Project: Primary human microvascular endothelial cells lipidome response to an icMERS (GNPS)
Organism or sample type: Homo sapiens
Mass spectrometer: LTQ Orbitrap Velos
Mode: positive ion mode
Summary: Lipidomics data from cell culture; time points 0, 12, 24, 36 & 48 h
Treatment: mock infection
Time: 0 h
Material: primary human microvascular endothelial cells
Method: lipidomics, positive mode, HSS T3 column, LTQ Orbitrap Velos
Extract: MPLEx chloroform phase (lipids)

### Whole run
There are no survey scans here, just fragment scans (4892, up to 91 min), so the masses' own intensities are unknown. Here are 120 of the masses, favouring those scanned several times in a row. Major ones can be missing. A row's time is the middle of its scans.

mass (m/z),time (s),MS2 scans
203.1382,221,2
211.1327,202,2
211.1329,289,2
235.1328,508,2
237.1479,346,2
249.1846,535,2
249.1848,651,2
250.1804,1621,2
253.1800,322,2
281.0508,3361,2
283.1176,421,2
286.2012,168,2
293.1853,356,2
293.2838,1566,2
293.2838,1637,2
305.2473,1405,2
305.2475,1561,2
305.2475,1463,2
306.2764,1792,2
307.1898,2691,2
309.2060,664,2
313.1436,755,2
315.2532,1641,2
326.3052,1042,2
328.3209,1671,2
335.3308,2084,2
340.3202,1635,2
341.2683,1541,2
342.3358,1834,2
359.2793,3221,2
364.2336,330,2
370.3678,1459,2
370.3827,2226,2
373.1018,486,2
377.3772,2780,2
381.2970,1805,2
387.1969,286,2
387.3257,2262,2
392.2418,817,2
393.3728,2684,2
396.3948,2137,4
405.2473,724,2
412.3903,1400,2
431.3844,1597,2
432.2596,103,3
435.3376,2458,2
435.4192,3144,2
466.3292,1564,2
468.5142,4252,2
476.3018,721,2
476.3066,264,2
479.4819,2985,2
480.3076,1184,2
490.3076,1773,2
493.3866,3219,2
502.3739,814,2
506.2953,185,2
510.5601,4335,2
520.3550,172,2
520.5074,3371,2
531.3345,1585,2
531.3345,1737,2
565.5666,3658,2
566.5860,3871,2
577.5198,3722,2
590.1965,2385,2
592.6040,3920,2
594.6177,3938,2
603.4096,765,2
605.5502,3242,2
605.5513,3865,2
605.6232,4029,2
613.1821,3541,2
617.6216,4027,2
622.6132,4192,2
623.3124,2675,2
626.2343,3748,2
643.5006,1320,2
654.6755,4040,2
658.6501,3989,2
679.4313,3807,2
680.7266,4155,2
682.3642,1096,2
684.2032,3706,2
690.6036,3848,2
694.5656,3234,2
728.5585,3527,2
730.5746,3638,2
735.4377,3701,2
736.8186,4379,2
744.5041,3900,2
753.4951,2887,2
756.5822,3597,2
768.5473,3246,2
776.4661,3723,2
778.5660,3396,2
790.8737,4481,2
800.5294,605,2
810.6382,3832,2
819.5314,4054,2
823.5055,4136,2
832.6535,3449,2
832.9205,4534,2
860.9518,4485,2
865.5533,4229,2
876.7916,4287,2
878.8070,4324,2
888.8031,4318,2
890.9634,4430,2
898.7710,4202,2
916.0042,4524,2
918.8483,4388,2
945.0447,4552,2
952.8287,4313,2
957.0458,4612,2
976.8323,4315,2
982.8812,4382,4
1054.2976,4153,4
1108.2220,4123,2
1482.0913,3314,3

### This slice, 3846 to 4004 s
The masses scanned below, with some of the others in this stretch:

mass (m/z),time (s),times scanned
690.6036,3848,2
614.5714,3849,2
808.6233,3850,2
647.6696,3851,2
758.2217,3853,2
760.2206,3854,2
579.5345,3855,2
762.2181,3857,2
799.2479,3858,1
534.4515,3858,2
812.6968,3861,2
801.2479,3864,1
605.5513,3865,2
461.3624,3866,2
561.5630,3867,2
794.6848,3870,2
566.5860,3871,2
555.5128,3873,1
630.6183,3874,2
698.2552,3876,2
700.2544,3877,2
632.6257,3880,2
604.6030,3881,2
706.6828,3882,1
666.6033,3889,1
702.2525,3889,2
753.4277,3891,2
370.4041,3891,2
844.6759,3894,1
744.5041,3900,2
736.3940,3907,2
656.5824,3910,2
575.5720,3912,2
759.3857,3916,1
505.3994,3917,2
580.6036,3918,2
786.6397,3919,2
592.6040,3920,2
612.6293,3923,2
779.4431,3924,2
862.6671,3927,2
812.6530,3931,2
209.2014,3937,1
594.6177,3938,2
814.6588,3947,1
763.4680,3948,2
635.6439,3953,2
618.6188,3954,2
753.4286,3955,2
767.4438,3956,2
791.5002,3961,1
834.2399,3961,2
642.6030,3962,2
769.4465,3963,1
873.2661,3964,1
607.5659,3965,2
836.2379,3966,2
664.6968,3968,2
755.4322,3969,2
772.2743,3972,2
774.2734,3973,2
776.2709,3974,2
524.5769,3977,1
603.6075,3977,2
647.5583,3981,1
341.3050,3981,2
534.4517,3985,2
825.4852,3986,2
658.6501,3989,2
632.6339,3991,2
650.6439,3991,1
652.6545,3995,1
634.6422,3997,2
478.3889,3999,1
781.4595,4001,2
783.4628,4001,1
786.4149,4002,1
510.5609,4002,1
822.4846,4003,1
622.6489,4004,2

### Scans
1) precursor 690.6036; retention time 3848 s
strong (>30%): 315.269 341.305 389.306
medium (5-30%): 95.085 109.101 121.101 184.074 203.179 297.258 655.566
The fragments point to diacylglycerol: DG 18:0_22:4, C43H76O5, [M+NH4]+.
Fragment ions: m/z 655.566 C43H75O4+ (H2O + NH3 lost); m/z 389.306 C25H41O3+; m/z 341.305 C21H41O3+; m/z 315.269 C22H35O+; m/z 297.258 C22H33+; m/z 203.179 C15H23+; m/z 121.101 C9H13+; m/z 109.101 C8H13+; m/z 95.085 C7H11+

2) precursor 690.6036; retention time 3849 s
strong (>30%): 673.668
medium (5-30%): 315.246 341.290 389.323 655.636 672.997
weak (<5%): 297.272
Composition C43H80NO5+; not identified further. This scan alone may not settle the call. Much of the strong signal is not assigned to this ion.

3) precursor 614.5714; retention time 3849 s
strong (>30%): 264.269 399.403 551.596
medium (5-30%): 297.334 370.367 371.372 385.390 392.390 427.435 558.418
Tentative composition C37H76NO5+. This scan alone may not settle the call.

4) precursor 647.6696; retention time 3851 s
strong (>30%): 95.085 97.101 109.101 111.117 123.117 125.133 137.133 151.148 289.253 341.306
Ranked ion formulas (unconfirmed): C44H87O2+, score 0.80. If right, neutral C44H86O2, [M+H]+. If C44H87O2+: peaks explained: 151.148 C11H19+, 137.133 C10H17+, 125.133 C9H17+, 123.117 C9H15+, 111.117 C8H15+, 109.101 C8H13+, 97.101 C7H13+, 95.085 C7H11+.

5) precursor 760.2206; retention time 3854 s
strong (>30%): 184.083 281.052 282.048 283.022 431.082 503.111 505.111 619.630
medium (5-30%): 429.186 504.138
Reads as siloxane background ion. This scan alone may not settle the call.

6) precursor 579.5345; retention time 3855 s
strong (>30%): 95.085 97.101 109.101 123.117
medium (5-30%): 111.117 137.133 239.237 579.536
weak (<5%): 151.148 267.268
Tentative composition C37H71O4+.
Fragment ions: m/z 579.536 C37H71O4+ precursor; m/z 239.237 C16H31O+; m/z 151.148 C11H19+; m/z 137.133 C10H17+; m/z 123.117 C9H15+; m/z 111.117 C8H15+; m/z 109.101 C8H13+; m/z 97.101 C7H13+; m/z 95.085 C7H11+

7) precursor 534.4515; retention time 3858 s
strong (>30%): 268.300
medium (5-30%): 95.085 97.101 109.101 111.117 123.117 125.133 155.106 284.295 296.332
Tentative composition C33H60NO4+.
Fragment ions: m/z 296.332 C20H42N+; m/z 284.295 C18H38NO+; m/z 268.300 C18H38N+; m/z 155.106 C9H15O2+; m/z 125.133 C9H17+; m/z 123.117 C9H15+; m/z 111.117 C8H15+; m/z 109.101 C8H13+; m/z 97.101 C7H13+; m/z 95.085 C7H11+

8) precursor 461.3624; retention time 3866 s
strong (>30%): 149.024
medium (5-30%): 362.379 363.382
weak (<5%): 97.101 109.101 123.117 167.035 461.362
Ranked ion formulas (unconfirmed): C29H49O4+, score 0.73. If C29H49O4+: peaks explained: 149.024 C8H5O3+, 109.101 C8H13+.

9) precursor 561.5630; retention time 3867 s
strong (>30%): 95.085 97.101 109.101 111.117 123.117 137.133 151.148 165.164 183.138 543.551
C38H73O2+; most likely C38H72O2 as [M+H]+. No structure assigned.
Fragment ions: m/z 543.551 C38H71O+ (H2O lost); m/z 183.138 C11H19O2+; m/z 165.164 C12H21+; m/z 151.148 C11H19+; m/z 137.133 C10H17+; m/z 123.117 C9H15+; m/z 111.117 C8H15+; m/z 109.101 C8H13+; m/z 97.101 C7H13+; m/z 95.085 C7H11+

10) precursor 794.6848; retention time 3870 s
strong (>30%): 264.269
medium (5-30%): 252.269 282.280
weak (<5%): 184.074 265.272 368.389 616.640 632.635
C48H92NO7+; most likely C48H93NO8 as [M+H-H2O]+. No structure assigned. Class: Sphingolipids.
Fragment ions: m/z 616.640 C42H82NO+; m/z 282.280 C18H36NO+; m/z 264.269 C18H34N+; m/z 252.269 C17H34N+

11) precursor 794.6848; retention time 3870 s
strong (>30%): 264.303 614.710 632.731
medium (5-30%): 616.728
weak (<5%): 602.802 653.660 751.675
Composition C48H92NO7+; not identified further. This scan alone may not settle the call. Much of the strong signal is not assigned to this ion.

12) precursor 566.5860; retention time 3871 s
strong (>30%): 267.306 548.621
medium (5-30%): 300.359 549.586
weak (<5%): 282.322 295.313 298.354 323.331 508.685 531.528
Tentative composition C37H76NO2+.
Fragment ions: m/z 267.306 C19H39+

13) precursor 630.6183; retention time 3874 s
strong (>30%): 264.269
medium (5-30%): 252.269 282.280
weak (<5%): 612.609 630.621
[M+H-H2O]+ of Cer 18:1;O2/24:1, C42H81NO3 (rule-based lipid annotation). Double-bond positions are not determined.
Fragment ions: m/z 630.621 C42H80NO2+ precursor; m/z 282.280 C18H36NO+; m/z 264.269 C18H34N+; m/z 252.269 C17H34N+

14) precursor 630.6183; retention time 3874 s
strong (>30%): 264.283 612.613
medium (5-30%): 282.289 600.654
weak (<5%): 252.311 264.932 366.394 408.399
Composition C42H80NO2+; not identified further. This scan alone may not settle the call.

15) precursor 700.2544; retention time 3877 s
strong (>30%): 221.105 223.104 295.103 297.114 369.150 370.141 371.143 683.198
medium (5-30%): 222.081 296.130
Reads as siloxane background ion. This scan alone may not settle the call.

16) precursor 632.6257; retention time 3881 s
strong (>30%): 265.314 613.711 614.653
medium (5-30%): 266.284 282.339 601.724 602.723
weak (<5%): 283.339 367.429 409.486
Tentative composition C42H80NO2+. What was isolated is the M+2 isotope of that ion.

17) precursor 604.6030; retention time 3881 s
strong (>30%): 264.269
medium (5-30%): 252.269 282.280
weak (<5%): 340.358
Cer 18:1;O2/22:0, C40H79NO3, [M+H-H2O]+; ceramide by its class-specific fragments.
Fragment ions: m/z 282.280 C18H36NO+; m/z 264.269 C18H34N+; m/z 252.269 C17H34N+

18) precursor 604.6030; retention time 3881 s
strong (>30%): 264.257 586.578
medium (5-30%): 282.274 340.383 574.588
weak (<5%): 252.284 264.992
Composition C40H78NO2+; not identified further. This scan alone may not settle the call. Much of the strong signal is not assigned to this ion.

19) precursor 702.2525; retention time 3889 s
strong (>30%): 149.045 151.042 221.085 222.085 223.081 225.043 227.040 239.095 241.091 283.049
Not annotated.

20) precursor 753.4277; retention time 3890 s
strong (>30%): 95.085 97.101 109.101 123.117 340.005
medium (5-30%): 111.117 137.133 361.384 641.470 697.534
By mass alone: 137.133 C10H17+, 123.117 C9H15+, 111.117 C8H15+, 109.101 C8H13+, 97.101 C7H13+, 95.085 C7H11+.

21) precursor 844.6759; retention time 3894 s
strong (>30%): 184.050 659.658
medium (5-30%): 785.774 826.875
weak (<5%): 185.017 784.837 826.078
Tentative composition C48H95NO8P+. This scan alone may not settle the call.

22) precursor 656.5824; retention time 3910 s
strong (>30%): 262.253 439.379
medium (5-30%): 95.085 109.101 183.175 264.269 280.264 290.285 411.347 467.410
Composition C39H78NO6+; not identified further. Class: Glycerolipids.
Fragment ions: m/z 467.410 C29H55O4+; m/z 439.379 C27H51O4+; m/z 411.347 C25H47O4+; m/z 290.285 C20H36N+; m/z 280.264 C18H34NO+; m/z 264.269 C18H34N+; m/z 262.253 C18H32N+; m/z 183.175 C12H23O+; m/z 109.101 C8H13+; m/z 95.085 C7H11+

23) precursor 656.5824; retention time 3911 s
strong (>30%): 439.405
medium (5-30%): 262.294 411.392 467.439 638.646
Composition C39H78NO6+; not identified further. This scan alone may not settle the call.

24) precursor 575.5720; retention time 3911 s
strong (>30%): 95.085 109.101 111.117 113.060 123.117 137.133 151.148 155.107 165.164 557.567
By mass alone: 165.164 C12H21+, 155.107 C9H15O2+, 151.148 C11H19+, 137.133 C10H17+, 123.117 C9H15+, 113.060 C6H9O2+, 111.117 C8H15+, 109.101 C8H13+, 95.085 C7H11+.

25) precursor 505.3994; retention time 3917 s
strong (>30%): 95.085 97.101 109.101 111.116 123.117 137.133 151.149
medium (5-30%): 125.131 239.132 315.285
By mass alone: 137.133 C10H17+, 123.117 C9H15+, 111.116 C8H15+, 109.101 C8H13+, 97.101 C7H13+, 95.085 C7H11+. Ranked ion formulas (unconfirmed): C30H53N2O4+, score 0.30.

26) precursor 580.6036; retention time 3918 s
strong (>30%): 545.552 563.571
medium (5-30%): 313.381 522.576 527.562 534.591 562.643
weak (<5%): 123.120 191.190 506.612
Tentative composition C38H78NO2+. This scan alone may not settle the call.

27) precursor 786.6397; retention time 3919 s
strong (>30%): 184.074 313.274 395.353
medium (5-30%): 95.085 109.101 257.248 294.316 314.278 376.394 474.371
Composition C45H89NO7P+; not identified further. Class: Glycerophospholipids.
Fragment ions: m/z 474.371 C26H53NO4P+; m/z 395.353 C25H47O3+; m/z 376.394 C26H50N+; m/z 313.274 C19H37O3+; m/z 294.316 C20H40N+; m/z 257.248 C16H33O2+; m/z 184.074 C5H15NO4P+; m/z 109.101 C8H13+; m/z 95.085 C7H11+

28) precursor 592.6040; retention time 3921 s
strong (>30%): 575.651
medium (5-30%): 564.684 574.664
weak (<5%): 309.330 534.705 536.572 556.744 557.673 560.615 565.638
Composition C39H78NO2+; not identified further. This scan alone may not settle the call. Much of the strong signal is not assigned to this ion.

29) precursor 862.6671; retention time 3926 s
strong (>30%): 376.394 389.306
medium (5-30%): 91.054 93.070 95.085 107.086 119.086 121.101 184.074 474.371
Composition C51H93NO7P+; not identified further. Class: Glycerophospholipids.
Fragment ions: m/z 474.371 C26H53NO4P+; m/z 389.306 C25H41O3+; m/z 376.394 C26H50N+; m/z 184.074 C5H15NO4P+; m/z 121.101 C9H13+; m/z 119.086 C9H11+; m/z 107.086 C8H11+; m/z 95.085 C7H11+; m/z 93.070 C7H9+; m/z 91.054 C7H7+

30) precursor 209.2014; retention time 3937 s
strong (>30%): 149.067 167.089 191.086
Composition C13H25N2+; not identified further. This scan alone may not settle the call. Much of the strong signal is not assigned to this ion.

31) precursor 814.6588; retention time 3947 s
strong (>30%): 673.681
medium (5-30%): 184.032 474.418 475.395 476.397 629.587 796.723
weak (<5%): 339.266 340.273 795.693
A weak lead: PE O-42:3, C47H90NO7P, [M+H]+. What was isolated is the M+2 isotope of that ion.

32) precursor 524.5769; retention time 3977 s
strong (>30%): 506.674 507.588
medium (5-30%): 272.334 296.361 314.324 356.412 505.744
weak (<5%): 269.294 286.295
Composition C35H74NO+; not identified further. This scan alone may not settle the call.

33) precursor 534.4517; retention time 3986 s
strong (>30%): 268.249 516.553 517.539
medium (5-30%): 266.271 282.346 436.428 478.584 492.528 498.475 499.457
Tentative composition C33H60NO4+. This scan alone may not settle the call.

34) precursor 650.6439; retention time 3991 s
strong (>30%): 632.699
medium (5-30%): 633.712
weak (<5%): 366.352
Tentative composition C42H84NO3+.

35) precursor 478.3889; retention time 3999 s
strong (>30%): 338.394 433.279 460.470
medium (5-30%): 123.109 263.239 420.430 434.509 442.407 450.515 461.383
Tentative composition C29H52NO4+.

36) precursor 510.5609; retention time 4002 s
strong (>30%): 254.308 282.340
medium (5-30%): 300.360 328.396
Composition C34H72NO+; not identified further. This scan alone may not settle the call.

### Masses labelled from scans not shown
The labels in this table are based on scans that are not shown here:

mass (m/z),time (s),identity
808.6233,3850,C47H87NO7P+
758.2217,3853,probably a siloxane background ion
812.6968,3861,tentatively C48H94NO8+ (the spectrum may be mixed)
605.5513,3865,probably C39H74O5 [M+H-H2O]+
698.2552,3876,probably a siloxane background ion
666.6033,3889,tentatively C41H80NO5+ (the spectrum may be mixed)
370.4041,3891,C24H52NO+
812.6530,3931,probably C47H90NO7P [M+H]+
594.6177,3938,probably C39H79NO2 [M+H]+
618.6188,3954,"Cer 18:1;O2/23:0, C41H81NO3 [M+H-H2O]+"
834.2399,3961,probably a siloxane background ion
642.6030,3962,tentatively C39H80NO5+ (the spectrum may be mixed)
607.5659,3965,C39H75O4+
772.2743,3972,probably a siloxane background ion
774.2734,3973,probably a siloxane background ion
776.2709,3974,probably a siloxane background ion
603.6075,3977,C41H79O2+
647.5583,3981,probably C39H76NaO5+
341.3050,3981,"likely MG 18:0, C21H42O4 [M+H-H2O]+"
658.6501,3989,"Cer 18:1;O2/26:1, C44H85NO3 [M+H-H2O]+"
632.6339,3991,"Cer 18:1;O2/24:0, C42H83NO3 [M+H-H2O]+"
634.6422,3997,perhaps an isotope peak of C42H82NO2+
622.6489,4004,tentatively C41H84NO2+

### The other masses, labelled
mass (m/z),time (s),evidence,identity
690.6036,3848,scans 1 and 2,"DG 18:0_22:4, C43H76O5 [M+NH4]+"
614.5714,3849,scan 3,tentatively C37H76NO5+
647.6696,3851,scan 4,unknown
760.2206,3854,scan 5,probably a siloxane background ion
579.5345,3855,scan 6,tentatively C37H71O4+
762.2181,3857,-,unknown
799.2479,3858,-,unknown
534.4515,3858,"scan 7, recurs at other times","tentatively C33H60NO4+ (perhaps background, or a peak's tail)"
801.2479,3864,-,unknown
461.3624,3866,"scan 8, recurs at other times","unknown (perhaps background, or a peak's tail)"
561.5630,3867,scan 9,probably C38H72O2 [M+H]+
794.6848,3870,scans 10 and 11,probably C48H93NO8 [M+H-H2O]+
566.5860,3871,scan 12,tentatively C37H76NO2+
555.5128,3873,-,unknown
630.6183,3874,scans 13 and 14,"Cer 18:1;O2/24:1, C42H81NO3 [M+H-H2O]+"
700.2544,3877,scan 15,probably a siloxane background ion
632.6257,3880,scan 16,perhaps an isotope peak of C42H80NO2+
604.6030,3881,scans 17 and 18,"Cer 18:1;O2/22:0, C40H79NO3 [M+H-H2O]+"
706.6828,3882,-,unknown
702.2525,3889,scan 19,unknown
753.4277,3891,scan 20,unknown
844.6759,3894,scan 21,tentatively C48H95NO8P+
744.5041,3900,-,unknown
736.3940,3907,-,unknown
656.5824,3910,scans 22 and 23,C39H78NO6+
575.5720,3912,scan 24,unknown
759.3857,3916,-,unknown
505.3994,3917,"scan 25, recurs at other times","unknown (perhaps background, or a peak's tail)"
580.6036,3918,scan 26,tentatively C38H78NO2+
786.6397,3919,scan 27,C45H89NO7P+
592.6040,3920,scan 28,probably C39H78NO2+ (the spectrum may be mixed)
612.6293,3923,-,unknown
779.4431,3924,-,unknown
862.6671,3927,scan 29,C51H93NO7P+
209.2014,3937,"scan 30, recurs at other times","probably C13H25N2+ (the spectrum may be mixed) (perhaps background, or a peak's tail)"
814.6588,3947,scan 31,perhaps an isotope peak of C47H91NO7P+
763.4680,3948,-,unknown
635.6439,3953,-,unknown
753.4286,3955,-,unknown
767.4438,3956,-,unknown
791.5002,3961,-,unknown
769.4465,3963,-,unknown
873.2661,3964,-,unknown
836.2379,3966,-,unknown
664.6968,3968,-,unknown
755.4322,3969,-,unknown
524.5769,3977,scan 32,probably C35H74NO+
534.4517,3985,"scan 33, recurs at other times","tentatively C33H60NO4+ (perhaps background, or a peak's tail)"
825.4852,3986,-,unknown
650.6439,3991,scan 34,tentatively C42H84NO3+
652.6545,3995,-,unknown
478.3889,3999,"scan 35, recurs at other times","tentatively C29H52NO4+ (perhaps background, or a peak's tail)"
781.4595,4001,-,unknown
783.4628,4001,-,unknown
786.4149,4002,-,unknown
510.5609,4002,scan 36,probably C34H72NO+
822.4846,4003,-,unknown